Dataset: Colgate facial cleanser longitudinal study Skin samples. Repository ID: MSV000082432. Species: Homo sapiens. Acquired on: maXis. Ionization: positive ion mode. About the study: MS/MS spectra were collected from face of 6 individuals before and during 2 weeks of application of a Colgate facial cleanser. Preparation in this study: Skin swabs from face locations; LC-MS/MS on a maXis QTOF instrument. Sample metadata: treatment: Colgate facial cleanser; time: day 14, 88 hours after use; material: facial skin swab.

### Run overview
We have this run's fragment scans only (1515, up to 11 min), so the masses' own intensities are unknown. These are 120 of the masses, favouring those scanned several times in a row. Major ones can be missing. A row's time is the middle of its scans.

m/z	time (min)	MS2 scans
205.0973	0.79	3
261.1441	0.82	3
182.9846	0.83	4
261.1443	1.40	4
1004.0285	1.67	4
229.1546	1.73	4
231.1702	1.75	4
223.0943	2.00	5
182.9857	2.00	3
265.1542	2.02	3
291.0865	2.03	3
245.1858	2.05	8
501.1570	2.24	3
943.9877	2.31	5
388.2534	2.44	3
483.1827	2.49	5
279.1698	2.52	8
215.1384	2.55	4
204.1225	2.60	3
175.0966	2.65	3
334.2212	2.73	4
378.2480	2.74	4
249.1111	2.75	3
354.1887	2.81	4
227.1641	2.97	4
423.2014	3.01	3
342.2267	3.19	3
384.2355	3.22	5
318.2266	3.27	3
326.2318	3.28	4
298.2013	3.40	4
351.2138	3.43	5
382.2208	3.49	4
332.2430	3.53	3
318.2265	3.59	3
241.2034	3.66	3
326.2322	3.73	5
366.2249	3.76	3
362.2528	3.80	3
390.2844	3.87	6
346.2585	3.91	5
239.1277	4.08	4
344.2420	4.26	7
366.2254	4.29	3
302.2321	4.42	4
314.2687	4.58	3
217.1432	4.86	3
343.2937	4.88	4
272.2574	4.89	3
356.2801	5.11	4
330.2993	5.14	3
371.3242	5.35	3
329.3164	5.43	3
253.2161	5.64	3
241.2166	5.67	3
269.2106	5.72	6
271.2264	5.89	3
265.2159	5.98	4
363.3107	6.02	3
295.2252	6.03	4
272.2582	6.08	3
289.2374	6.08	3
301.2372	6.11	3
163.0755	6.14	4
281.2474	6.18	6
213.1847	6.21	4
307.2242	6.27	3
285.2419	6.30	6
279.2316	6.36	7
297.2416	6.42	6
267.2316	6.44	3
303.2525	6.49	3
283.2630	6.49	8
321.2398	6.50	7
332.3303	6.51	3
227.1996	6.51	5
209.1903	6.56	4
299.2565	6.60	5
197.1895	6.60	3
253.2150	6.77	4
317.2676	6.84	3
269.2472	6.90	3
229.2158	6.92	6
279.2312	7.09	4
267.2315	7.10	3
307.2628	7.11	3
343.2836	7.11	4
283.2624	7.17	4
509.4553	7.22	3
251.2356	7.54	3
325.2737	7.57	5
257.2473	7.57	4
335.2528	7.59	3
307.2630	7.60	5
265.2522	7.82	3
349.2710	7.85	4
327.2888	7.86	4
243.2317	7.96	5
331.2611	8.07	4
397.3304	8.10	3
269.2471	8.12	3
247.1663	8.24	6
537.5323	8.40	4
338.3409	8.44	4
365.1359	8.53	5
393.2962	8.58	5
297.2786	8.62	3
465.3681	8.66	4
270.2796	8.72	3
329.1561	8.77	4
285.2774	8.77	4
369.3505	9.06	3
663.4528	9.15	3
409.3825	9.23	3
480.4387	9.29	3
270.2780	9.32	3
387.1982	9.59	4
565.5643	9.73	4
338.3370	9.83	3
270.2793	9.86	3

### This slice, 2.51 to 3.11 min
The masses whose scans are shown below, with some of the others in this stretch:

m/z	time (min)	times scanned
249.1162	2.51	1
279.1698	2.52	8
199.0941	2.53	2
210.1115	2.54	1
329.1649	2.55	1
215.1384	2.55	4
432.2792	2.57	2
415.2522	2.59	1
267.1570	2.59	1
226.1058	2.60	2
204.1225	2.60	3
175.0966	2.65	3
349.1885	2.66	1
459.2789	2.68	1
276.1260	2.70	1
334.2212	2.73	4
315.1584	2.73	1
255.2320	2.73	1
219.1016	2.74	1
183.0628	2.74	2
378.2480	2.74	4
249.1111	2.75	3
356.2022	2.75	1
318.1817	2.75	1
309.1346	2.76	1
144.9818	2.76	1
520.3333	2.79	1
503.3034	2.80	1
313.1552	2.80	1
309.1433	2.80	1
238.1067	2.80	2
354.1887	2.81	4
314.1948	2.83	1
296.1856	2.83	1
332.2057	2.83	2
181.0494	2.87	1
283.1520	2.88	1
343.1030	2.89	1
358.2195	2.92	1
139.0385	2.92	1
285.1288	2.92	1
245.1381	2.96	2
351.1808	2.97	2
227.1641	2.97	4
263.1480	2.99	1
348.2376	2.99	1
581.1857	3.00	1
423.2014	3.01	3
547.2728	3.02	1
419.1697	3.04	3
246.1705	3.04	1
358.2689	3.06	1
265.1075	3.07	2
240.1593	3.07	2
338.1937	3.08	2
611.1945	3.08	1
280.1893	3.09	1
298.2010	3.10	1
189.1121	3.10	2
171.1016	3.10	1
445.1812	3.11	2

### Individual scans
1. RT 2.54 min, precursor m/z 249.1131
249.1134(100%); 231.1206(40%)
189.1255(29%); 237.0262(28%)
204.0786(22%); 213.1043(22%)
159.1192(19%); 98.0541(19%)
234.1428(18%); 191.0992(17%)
Best ion formula, uncertain: C14H17O4+. This scan alone may not settle the call. Some main peaks are unassigned, so the spectrum may be mixed.

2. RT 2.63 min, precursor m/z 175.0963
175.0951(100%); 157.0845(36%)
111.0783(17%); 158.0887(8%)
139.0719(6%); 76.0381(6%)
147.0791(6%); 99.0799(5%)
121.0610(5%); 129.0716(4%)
The ion is C8H15O4+. This scan alone may not settle the call.

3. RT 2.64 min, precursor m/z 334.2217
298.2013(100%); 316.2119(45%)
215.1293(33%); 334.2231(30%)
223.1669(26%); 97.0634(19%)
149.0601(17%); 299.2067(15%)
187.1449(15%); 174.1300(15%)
Tentative formulas, best first: C16H32NO6+ 0.88. Top candidate: [M+H]+ of C16H31NO6. Under C16H32NO6+: fragments: 316.2119 C16H30NO5+, 298.2013 C16H28NO4+, 149.0601 C9H9O2+, 97.0634 C6H9O+. Mass differences fit H2O to 316.2119, 2 H2O to 298.2013.

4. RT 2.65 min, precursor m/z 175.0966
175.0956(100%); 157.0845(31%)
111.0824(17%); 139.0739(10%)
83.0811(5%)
Likely Suberic acid, O=C(O)CCCCCCC(=O)O (C8H14O4, [M+H]+). Likely class: Fatty Acyls.
Chance of each structure for C8H14O4 [M+H]+:
0.79 Suberic acid, O=C(O)CCCCCCC(=O)O
0.21 none of these
Assigned peaks:
175.0956 C8H15O4+ precursor
157.0845 C8H13O3+ loss of H2O
139.0739 C8H11O2+ loss of 2 H2O

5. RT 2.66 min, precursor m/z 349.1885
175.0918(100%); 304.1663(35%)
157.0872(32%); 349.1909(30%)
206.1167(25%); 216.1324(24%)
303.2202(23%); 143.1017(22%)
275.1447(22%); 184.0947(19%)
Comes out with scan 4, and the two masses fit one molecule, C8H14O4, as [M+H]+ there and [2M+H]+ here. Going by this scan only: Mass differences fit CH3NO to 304.1663.

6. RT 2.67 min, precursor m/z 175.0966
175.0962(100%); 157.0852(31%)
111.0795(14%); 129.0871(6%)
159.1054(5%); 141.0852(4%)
Likely formula C8H14O4 ([M+H]+, ion C8H15O4+).
Chance of each structure for C8H14O4 [M+H]+:
0.30 Suberic acid, O=C(O)CCCCCCC(=O)O
0.70 none of these
Assigned peaks:
175.0962 C8H15O4+ precursor
157.0852 C8H13O3+ loss of H2O
111.0795 C7H11O+ loss of CH2O2 + H2O

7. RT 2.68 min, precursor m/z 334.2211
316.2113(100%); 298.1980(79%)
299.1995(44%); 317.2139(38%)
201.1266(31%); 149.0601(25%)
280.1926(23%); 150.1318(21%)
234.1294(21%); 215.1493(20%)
Best ion formula, uncertain: C16H32NO6+. Some main peaks are unassigned, so the spectrum may be mixed.

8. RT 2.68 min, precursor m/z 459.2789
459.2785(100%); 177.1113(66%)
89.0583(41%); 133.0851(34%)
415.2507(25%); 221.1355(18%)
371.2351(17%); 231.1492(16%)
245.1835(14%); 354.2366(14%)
Likely decaethylene glycol, OCCOCCOCCOCCOCCOCCOCCOCCOCCOCCO (C20H42O11, [M+H]+).

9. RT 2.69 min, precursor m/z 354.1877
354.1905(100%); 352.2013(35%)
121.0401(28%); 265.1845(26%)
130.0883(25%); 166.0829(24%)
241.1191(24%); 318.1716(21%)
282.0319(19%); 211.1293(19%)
Unassigned.

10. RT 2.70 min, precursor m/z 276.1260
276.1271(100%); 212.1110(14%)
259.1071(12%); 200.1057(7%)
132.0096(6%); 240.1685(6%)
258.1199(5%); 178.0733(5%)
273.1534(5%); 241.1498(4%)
Mass differences fit CH2O2 + H2O to 212.1110.

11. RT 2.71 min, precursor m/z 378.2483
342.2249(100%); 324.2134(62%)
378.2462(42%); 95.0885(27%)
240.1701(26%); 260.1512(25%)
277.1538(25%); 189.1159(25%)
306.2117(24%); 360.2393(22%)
Best ion formula, uncertain: C18H36NO7+.

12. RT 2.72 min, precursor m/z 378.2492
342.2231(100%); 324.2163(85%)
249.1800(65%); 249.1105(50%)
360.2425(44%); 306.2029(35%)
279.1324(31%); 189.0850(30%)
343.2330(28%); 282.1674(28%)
Mass differences fit 3 H2O to 324.2163.

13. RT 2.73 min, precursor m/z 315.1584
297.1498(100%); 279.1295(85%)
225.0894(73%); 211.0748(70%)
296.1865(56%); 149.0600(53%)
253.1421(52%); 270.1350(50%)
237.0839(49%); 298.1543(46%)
The ion is C19H23O4+. Some main peaks are unassigned, so the spectrum may be mixed.

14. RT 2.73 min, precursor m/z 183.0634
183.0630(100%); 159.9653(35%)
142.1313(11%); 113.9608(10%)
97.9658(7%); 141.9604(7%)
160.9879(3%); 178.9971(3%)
Reads as inorganic or metal-containing ion.

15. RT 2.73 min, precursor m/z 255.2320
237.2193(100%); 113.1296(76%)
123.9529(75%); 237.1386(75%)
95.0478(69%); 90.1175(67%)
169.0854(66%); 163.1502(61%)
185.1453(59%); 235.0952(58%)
Likely formula C16H30O2 ([M+H]+, ion C16H31O2+).

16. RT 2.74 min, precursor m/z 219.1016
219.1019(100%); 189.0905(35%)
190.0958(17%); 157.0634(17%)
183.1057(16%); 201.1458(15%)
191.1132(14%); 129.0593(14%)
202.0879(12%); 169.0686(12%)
The ion is C13H15O3+. This scan alone may not settle the call.

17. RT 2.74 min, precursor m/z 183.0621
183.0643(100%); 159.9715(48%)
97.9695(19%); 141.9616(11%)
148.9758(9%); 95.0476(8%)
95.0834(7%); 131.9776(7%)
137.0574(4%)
Reads as inorganic or metal-containing ion.

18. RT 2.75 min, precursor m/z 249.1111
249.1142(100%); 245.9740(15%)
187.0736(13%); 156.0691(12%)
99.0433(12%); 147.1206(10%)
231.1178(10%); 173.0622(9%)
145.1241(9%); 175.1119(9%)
Mass differences fit C2H2O3 to 175.1119.

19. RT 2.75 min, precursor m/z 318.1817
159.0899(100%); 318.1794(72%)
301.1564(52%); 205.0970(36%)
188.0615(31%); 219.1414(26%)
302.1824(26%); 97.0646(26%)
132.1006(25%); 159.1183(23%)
Likely formula C17H23N3O3 ([M+H]+, ion C17H24N3O3+). This scan alone may not settle the call.
Assigned peaks:
318.1794 C17H24N3O3+ precursor
301.1564 C17H21N2O3+ loss of NH3
205.0970 C11H13N2O2+
132.1006 C6H14NO2+
97.0646 C6H9O+

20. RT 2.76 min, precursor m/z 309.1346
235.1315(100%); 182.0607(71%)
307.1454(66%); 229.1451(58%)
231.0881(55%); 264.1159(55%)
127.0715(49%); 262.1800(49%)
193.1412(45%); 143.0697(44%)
Mass differences fit C6H6 to 231.0881.

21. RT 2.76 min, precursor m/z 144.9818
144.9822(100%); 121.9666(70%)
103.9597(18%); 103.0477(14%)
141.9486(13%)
Best ion formula, uncertain: C2H7ClO3P+. Some main peaks are unassigned, so the spectrum may be mixed.

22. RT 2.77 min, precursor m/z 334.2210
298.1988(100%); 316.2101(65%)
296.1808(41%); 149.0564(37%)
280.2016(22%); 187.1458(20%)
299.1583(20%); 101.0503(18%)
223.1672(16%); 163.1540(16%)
Mass differences fit H2O to 316.2101, 2 H2O to 298.1988. Fragments with one fitting formula: 163.1540 C6H19N4O+.

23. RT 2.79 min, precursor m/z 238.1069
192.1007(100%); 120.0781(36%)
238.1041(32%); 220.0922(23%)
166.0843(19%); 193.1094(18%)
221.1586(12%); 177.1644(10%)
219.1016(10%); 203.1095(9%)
Likely formula C12H15NO4 ([M+H]+, ion C12H16NO4+). This scan alone may not settle the call.
Chance of each structure for C12H15NO4 [M+H]+:
0.31 N-lactoyl-phenylalanine, CC(O)C(=O)NC(Cc1ccccc1)C(=O)O
0.10 3-hydroxypropionyl phenylalanine, O=C(CCO)NC(Cc1ccccc1)C(=O)O
0.04 2-[(2-methoxyacetyl)amino]-3-phenylpropanoic acid, COCC(=O)NC(Cc1ccccc1)C(=O)O
0.55 none of these
Assigned peaks:
192.1007 C11H14NO2+ loss of CH2O2

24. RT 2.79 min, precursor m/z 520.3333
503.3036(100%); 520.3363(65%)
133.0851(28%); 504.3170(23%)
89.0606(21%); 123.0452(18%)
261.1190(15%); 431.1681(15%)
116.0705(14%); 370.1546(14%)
Likely undecaethylene glycol, OCCOCCOCCOCCOCCOCCOCCOCCOCCOCCOCCO (C22H46O12, [M+NH4]+). This scan alone may not settle the call.
Chance of each structure for C22H46O12 [M+NH4]+:
0.79 undecaethylene glycol, OCCOCCOCCOCCOCCOCCOCCOCCOCCOCCOCCO
0.21 none of these
Assigned peaks:
520.3363 C22H50NO12+ precursor
503.3036 C22H47O12+ loss of NH3
133.0851 C6H13O3+ from *CCOCCOCCO
123.0452 C7H7O2+
89.0606 C4H9O2+ from *CCOCCO

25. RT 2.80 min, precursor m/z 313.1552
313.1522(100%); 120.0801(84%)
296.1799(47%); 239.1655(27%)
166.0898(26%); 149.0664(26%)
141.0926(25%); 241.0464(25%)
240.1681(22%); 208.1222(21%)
The ion is C18H21N2O3+. This scan alone may not settle the call.

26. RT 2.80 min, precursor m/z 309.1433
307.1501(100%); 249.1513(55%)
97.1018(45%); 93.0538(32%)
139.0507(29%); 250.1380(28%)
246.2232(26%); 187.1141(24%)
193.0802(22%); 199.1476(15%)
Fragments with one fitting formula: 97.1018 C7H13+, 93.0538 C3H9O3+.

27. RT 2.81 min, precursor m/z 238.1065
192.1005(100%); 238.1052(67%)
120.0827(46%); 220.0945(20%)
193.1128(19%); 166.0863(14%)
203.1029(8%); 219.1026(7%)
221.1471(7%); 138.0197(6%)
Likely formula C12H15NO4 ([M+H]+, ion C12H16NO4+). This scan alone may not settle the call.
Chance of each structure for C12H15NO4 [M+H]+:
0.35 N-lactoyl-phenylalanine, CC(O)C(=O)NC(Cc1ccccc1)C(=O)O
0.04 2-[(2-methoxyacetyl)amino]-3-phenylpropanoic acid, COCC(=O)NC(Cc1ccccc1)C(=O)O
0.61 none of these
Assigned peaks:
238.1052 C12H16NO4+ precursor
192.1005 C11H14NO2+ loss of CH2O2
166.0863 C9H12NO2+ loss of C3H4O2
138.0197 C6H4NO3+

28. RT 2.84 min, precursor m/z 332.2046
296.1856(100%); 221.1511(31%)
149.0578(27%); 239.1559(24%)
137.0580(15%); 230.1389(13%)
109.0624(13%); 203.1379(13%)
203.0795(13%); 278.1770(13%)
Unknown.

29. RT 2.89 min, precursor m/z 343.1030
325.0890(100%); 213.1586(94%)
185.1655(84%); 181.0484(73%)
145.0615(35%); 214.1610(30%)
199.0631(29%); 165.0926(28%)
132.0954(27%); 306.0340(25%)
Best ion formula, uncertain: C15H19O9+. This scan alone may not settle the call. Some main peaks are unassigned, so the spectrum may be mixed.

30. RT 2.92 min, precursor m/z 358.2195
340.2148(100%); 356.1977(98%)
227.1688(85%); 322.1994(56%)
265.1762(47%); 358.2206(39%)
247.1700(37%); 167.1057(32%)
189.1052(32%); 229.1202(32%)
Mass differences fit 2 H2O to 322.1994.

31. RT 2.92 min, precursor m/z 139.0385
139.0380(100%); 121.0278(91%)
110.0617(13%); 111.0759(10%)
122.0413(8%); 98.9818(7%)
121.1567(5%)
[M+H]+ of C7H6O3; best candidate, uncertain: Salicylic acid, O=C(O)c1ccccc1O.
Chance of each structure for C7H6O3 [M+H]+:
0.52 Salicylic acid, O=C(O)c1ccccc1O
0.48 none of these
Assigned peaks:
139.0380 C7H7O3+ precursor
121.0278 C7H5O2+ loss of H2O

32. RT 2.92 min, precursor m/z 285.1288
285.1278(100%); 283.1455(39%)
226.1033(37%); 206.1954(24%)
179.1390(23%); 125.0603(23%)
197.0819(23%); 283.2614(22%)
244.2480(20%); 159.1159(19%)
The ion is C12H22NaO6+. This ion alone may not settle the call.

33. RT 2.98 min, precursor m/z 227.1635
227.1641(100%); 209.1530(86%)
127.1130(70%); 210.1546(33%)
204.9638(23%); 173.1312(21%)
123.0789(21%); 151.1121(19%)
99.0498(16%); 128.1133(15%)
Likely formula C13H22O3 ([M+H]+, ion C13H23O3+).

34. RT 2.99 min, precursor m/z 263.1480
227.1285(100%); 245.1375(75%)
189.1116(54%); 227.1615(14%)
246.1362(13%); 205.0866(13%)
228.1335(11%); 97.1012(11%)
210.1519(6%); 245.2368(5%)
Likely formula C12H22O6 ([M+H]+, ion C12H23O6+). This scan alone may not settle the call.
Assigned peaks:
245.1375 C12H21O5+ loss of H2O
227.1285 C12H19O4+ loss of 2 H2O
189.1116 C9H17O4+ loss of C3H6O2
97.1012 C7H13+

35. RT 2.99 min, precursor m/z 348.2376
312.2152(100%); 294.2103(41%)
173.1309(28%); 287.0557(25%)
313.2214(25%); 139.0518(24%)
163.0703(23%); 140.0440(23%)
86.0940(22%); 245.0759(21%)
Best ion formula, uncertain: C17H34NO6+. Some main peaks are unassigned, so the spectrum may be mixed.

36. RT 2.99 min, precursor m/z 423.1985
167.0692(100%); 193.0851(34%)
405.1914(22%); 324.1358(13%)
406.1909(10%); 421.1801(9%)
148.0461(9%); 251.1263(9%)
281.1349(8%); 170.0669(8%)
Best ion formula, uncertain: C22H31O8+.
Chance of each structure for C22H30O8 [M+H]+:
0.20 5,5'-Dimethoxysecoisolariciresinol, COc1cc(CC(CO)C(CO)Cc2cc(OC)c(O)c(OC)c2)cc(OC)c1O
0.80 none of these
Assigned peaks:
405.1914 C22H29O7+ loss of H2O
251.1263 C14H19O4+
193.0851 C11H13O3+
167.0692 C9H11O3+

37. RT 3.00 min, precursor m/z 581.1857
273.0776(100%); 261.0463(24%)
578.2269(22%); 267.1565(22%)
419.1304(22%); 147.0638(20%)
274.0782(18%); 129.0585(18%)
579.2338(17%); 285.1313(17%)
The ion is C27H33O14+.
Assigned peaks:
419.1304 C21H23O9+
285.1313 C14H21O6+
273.0776 C15H13O5+
267.1565 C15H23O4+
261.0463 C6H13O11+
147.0638 C6H11O4+

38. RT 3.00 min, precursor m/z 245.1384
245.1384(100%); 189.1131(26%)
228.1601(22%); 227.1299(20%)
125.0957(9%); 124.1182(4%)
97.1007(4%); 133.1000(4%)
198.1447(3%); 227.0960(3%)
Comes out with scan 34, and together they fit one molecule, C12H22O6, as [M+H]+ there and [M+H-H2O]+ here. That would make the ion C12H21O5+.

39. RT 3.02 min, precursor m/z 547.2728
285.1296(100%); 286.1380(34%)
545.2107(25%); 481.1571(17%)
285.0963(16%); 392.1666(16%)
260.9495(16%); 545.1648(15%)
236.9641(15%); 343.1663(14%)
Elutes with scan 34, and the two masses fit one molecule, C12H22O6, as [M+H]+ there and [2M+Na]+ here. The ion is then C24H44NaO12+.
Assigned peaks:
285.1296 C12H22NaO6+

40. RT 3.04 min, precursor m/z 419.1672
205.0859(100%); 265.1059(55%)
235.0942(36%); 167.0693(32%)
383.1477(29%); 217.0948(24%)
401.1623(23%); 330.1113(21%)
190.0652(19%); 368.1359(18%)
[M+H]+ of C22H26O8; a weak lead is syringaresinol, COc1cc(C2OCC3C(c4cc(OC)c(O)c(OC)c4)OCC23)cc(OC)c1O or something close to it. Likely class: Furanoid lignans.
Chance of each structure:
0.34 syringaresinol, COc1cc(C2OCC3C(c4cc(OC)c(O)c(OC)c4)OCC23)cc(OC)c1O as [M+H]+
0.04 COc1cc(C2OC(c3cc(OC)c(O)c(OC)c3)C(CO)C2CO)cc(OC)c1O as [M+H-H2O]+
0.62 none of these
Assigned peaks:
383.1477 C22H23O6+ loss of 2 H2O
265.1059 C14H17O5+
235.0942 C13H15O4+
205.0859 C12H13O3+
167.0693 C9H11O3+

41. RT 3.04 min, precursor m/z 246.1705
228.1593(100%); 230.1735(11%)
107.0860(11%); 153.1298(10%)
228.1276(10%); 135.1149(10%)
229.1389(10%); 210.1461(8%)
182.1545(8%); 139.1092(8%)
The ion is C12H24NO4+.
Assigned peaks:
228.1593 C12H22NO3+ loss of H2O
182.1545 C11H20NO+ loss of CH2O2 + H2O
107.0860 C8H11+

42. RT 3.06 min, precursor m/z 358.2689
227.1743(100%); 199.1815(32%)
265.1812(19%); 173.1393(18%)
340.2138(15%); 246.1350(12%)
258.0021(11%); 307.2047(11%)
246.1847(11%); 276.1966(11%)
Best ion formula, uncertain: C18H36N3O4+.
Chance of each structure for C18H35N3O4 [M+H]+:
0.14 Leu-leu-leu, CC(C)CC(N)C(=O)NC(CC(C)C)C(=O)NC(CC(C)C)C(=O)O
0.06 Ile-Ile-Ile, CCC(C)C(N)C(=O)NC(C(=O)NC(C(=O)O)C(C)CC)C(C)CC
0.04 CCC(C)C(N)C(=O)NC(C(=O)NC(CC(C)=O)CC(C)C)C(C)O
0.76 none of these
Assigned peaks:
276.1966 C17H26NO2+
265.1812 C16H25O3+
246.1847 C16H24NO+
227.1743 C12H23N2O2+
199.1815 C11H23N2O+

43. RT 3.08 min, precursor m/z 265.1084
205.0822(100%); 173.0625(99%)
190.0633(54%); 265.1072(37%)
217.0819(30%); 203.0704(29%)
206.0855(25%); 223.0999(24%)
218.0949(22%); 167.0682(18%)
The ion is C14H17O5+. This scan alone may not settle the call. Some main peaks are unassigned, so the spectrum may be mixed.

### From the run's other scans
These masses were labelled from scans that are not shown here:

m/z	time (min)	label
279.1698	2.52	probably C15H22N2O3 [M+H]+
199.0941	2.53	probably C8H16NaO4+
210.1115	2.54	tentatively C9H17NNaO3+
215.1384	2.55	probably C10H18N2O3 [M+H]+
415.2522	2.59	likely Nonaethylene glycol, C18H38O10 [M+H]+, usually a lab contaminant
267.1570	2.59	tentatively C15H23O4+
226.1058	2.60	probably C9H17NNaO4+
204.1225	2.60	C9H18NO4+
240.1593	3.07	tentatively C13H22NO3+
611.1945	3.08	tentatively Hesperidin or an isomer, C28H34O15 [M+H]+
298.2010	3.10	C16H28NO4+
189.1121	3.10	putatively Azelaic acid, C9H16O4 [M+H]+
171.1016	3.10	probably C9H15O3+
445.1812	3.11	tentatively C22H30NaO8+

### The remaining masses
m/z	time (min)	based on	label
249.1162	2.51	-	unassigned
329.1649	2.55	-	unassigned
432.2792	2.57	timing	probably [M+NH4]+ of the molecule that gives 415.2522 (likely Nonaethylene glycol), usually a lab contaminant
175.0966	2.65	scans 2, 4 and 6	likely Suberic acid, C8H14O4 [M+H]+
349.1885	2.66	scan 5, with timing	probably [2M+H]+ of the molecule that gives 175.0966 (likely Suberic acid)
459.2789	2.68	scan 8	likely decaethylene glycol, C20H42O11 [M+H]+, usually a lab contaminant
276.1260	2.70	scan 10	unassigned
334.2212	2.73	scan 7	tentatively C16H32NO6+ (the spectrum may be mixed)
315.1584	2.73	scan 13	probably C19H23O4+ (the spectrum may be mixed)
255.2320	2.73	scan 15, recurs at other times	probably C16H30O2 [M+H]+ (perhaps background, or a peak's tail)
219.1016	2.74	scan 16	probably C13H15O3+
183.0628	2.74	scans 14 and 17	probably an inorganic or metal-containing ion
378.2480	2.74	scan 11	tentatively C18H36NO7+
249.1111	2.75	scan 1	tentatively C14H17O4+ (the spectrum may be mixed)
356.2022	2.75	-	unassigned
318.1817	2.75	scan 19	probably C17H23N3O3 [M+H]+
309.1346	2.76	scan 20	unassigned
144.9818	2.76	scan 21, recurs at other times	tentatively C2H7ClO3P+ (the spectrum may be mixed) (perhaps background, or a peak's tail)
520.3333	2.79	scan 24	likely undecaethylene glycol, C22H46O12 [M+NH4]+, usually a lab contaminant
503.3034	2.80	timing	probably [M+H]+ of the molecule that gives 520.3333 (likely undecaethylene glycol), usually a lab contaminant
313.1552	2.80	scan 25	probably C18H21N2O3+
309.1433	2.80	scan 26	unassigned
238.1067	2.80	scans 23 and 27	probably C12H15NO4 [M+H]+
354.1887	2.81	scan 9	unassigned
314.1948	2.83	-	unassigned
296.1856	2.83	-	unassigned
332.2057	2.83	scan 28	unassigned
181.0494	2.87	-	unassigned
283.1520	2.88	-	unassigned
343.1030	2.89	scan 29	tentatively C15H19O9+ (the spectrum may be mixed)
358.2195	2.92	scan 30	unassigned
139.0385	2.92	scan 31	tentatively Salicylic acid, C7H6O3 [M+H]+
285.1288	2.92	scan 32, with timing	probably [M+Na]+ of the molecule that gives 263.1480 (C12H22O6)
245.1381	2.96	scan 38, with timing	probably [M+H-H2O]+ of the molecule that gives 263.1480 (C12H22O6)
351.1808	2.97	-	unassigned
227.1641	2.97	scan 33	probably C13H22O3 [M+H]+
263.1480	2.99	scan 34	probably C12H22O6 [M+H]+
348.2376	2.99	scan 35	tentatively C17H34NO6+ (the spectrum may be mixed)
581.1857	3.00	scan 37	C27H33O14+
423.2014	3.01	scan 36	tentatively C22H31O8+
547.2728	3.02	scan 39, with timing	probably [2M+Na]+ of the molecule that gives 263.1480 (C12H22O6)
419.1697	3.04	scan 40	tentatively syringaresinol or an isomer, C22H26O8 [M+H]+
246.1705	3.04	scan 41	C12H24NO4+
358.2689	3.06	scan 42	tentatively C18H36N3O4+
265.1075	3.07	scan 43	probably C14H17O5+ (the spectrum may be mixed)
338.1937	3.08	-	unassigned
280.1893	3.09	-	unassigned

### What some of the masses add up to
- At 2.59 min, 2 masses probably come from one molecule, likely Nonaethylene glycol (C18H38O10), usually a lab contaminant: 415.2522 [M+H]+ and 432.2792 [M+NH4]+.
- At 2.65 min, 2 masses probably come from one molecule, likely Suberic acid (C8H14O4): 175.0966 [M+H]+ and 349.1885 [2M+H]+.
- At 2.79 min, 2 masses probably come from one molecule, likely undecaethylene glycol (C22H46O12), usually a lab contaminant: 520.3333 [M+NH4]+ and 503.3034 [M+H]+.
- At 2.99 min, 4 masses probably come from one molecule, C12H22O6: 263.1480 [M+H]+, 285.1288 [M+Na]+, 245.1381 [M+H-H2O]+ and 547.2728 [2M+Na]+.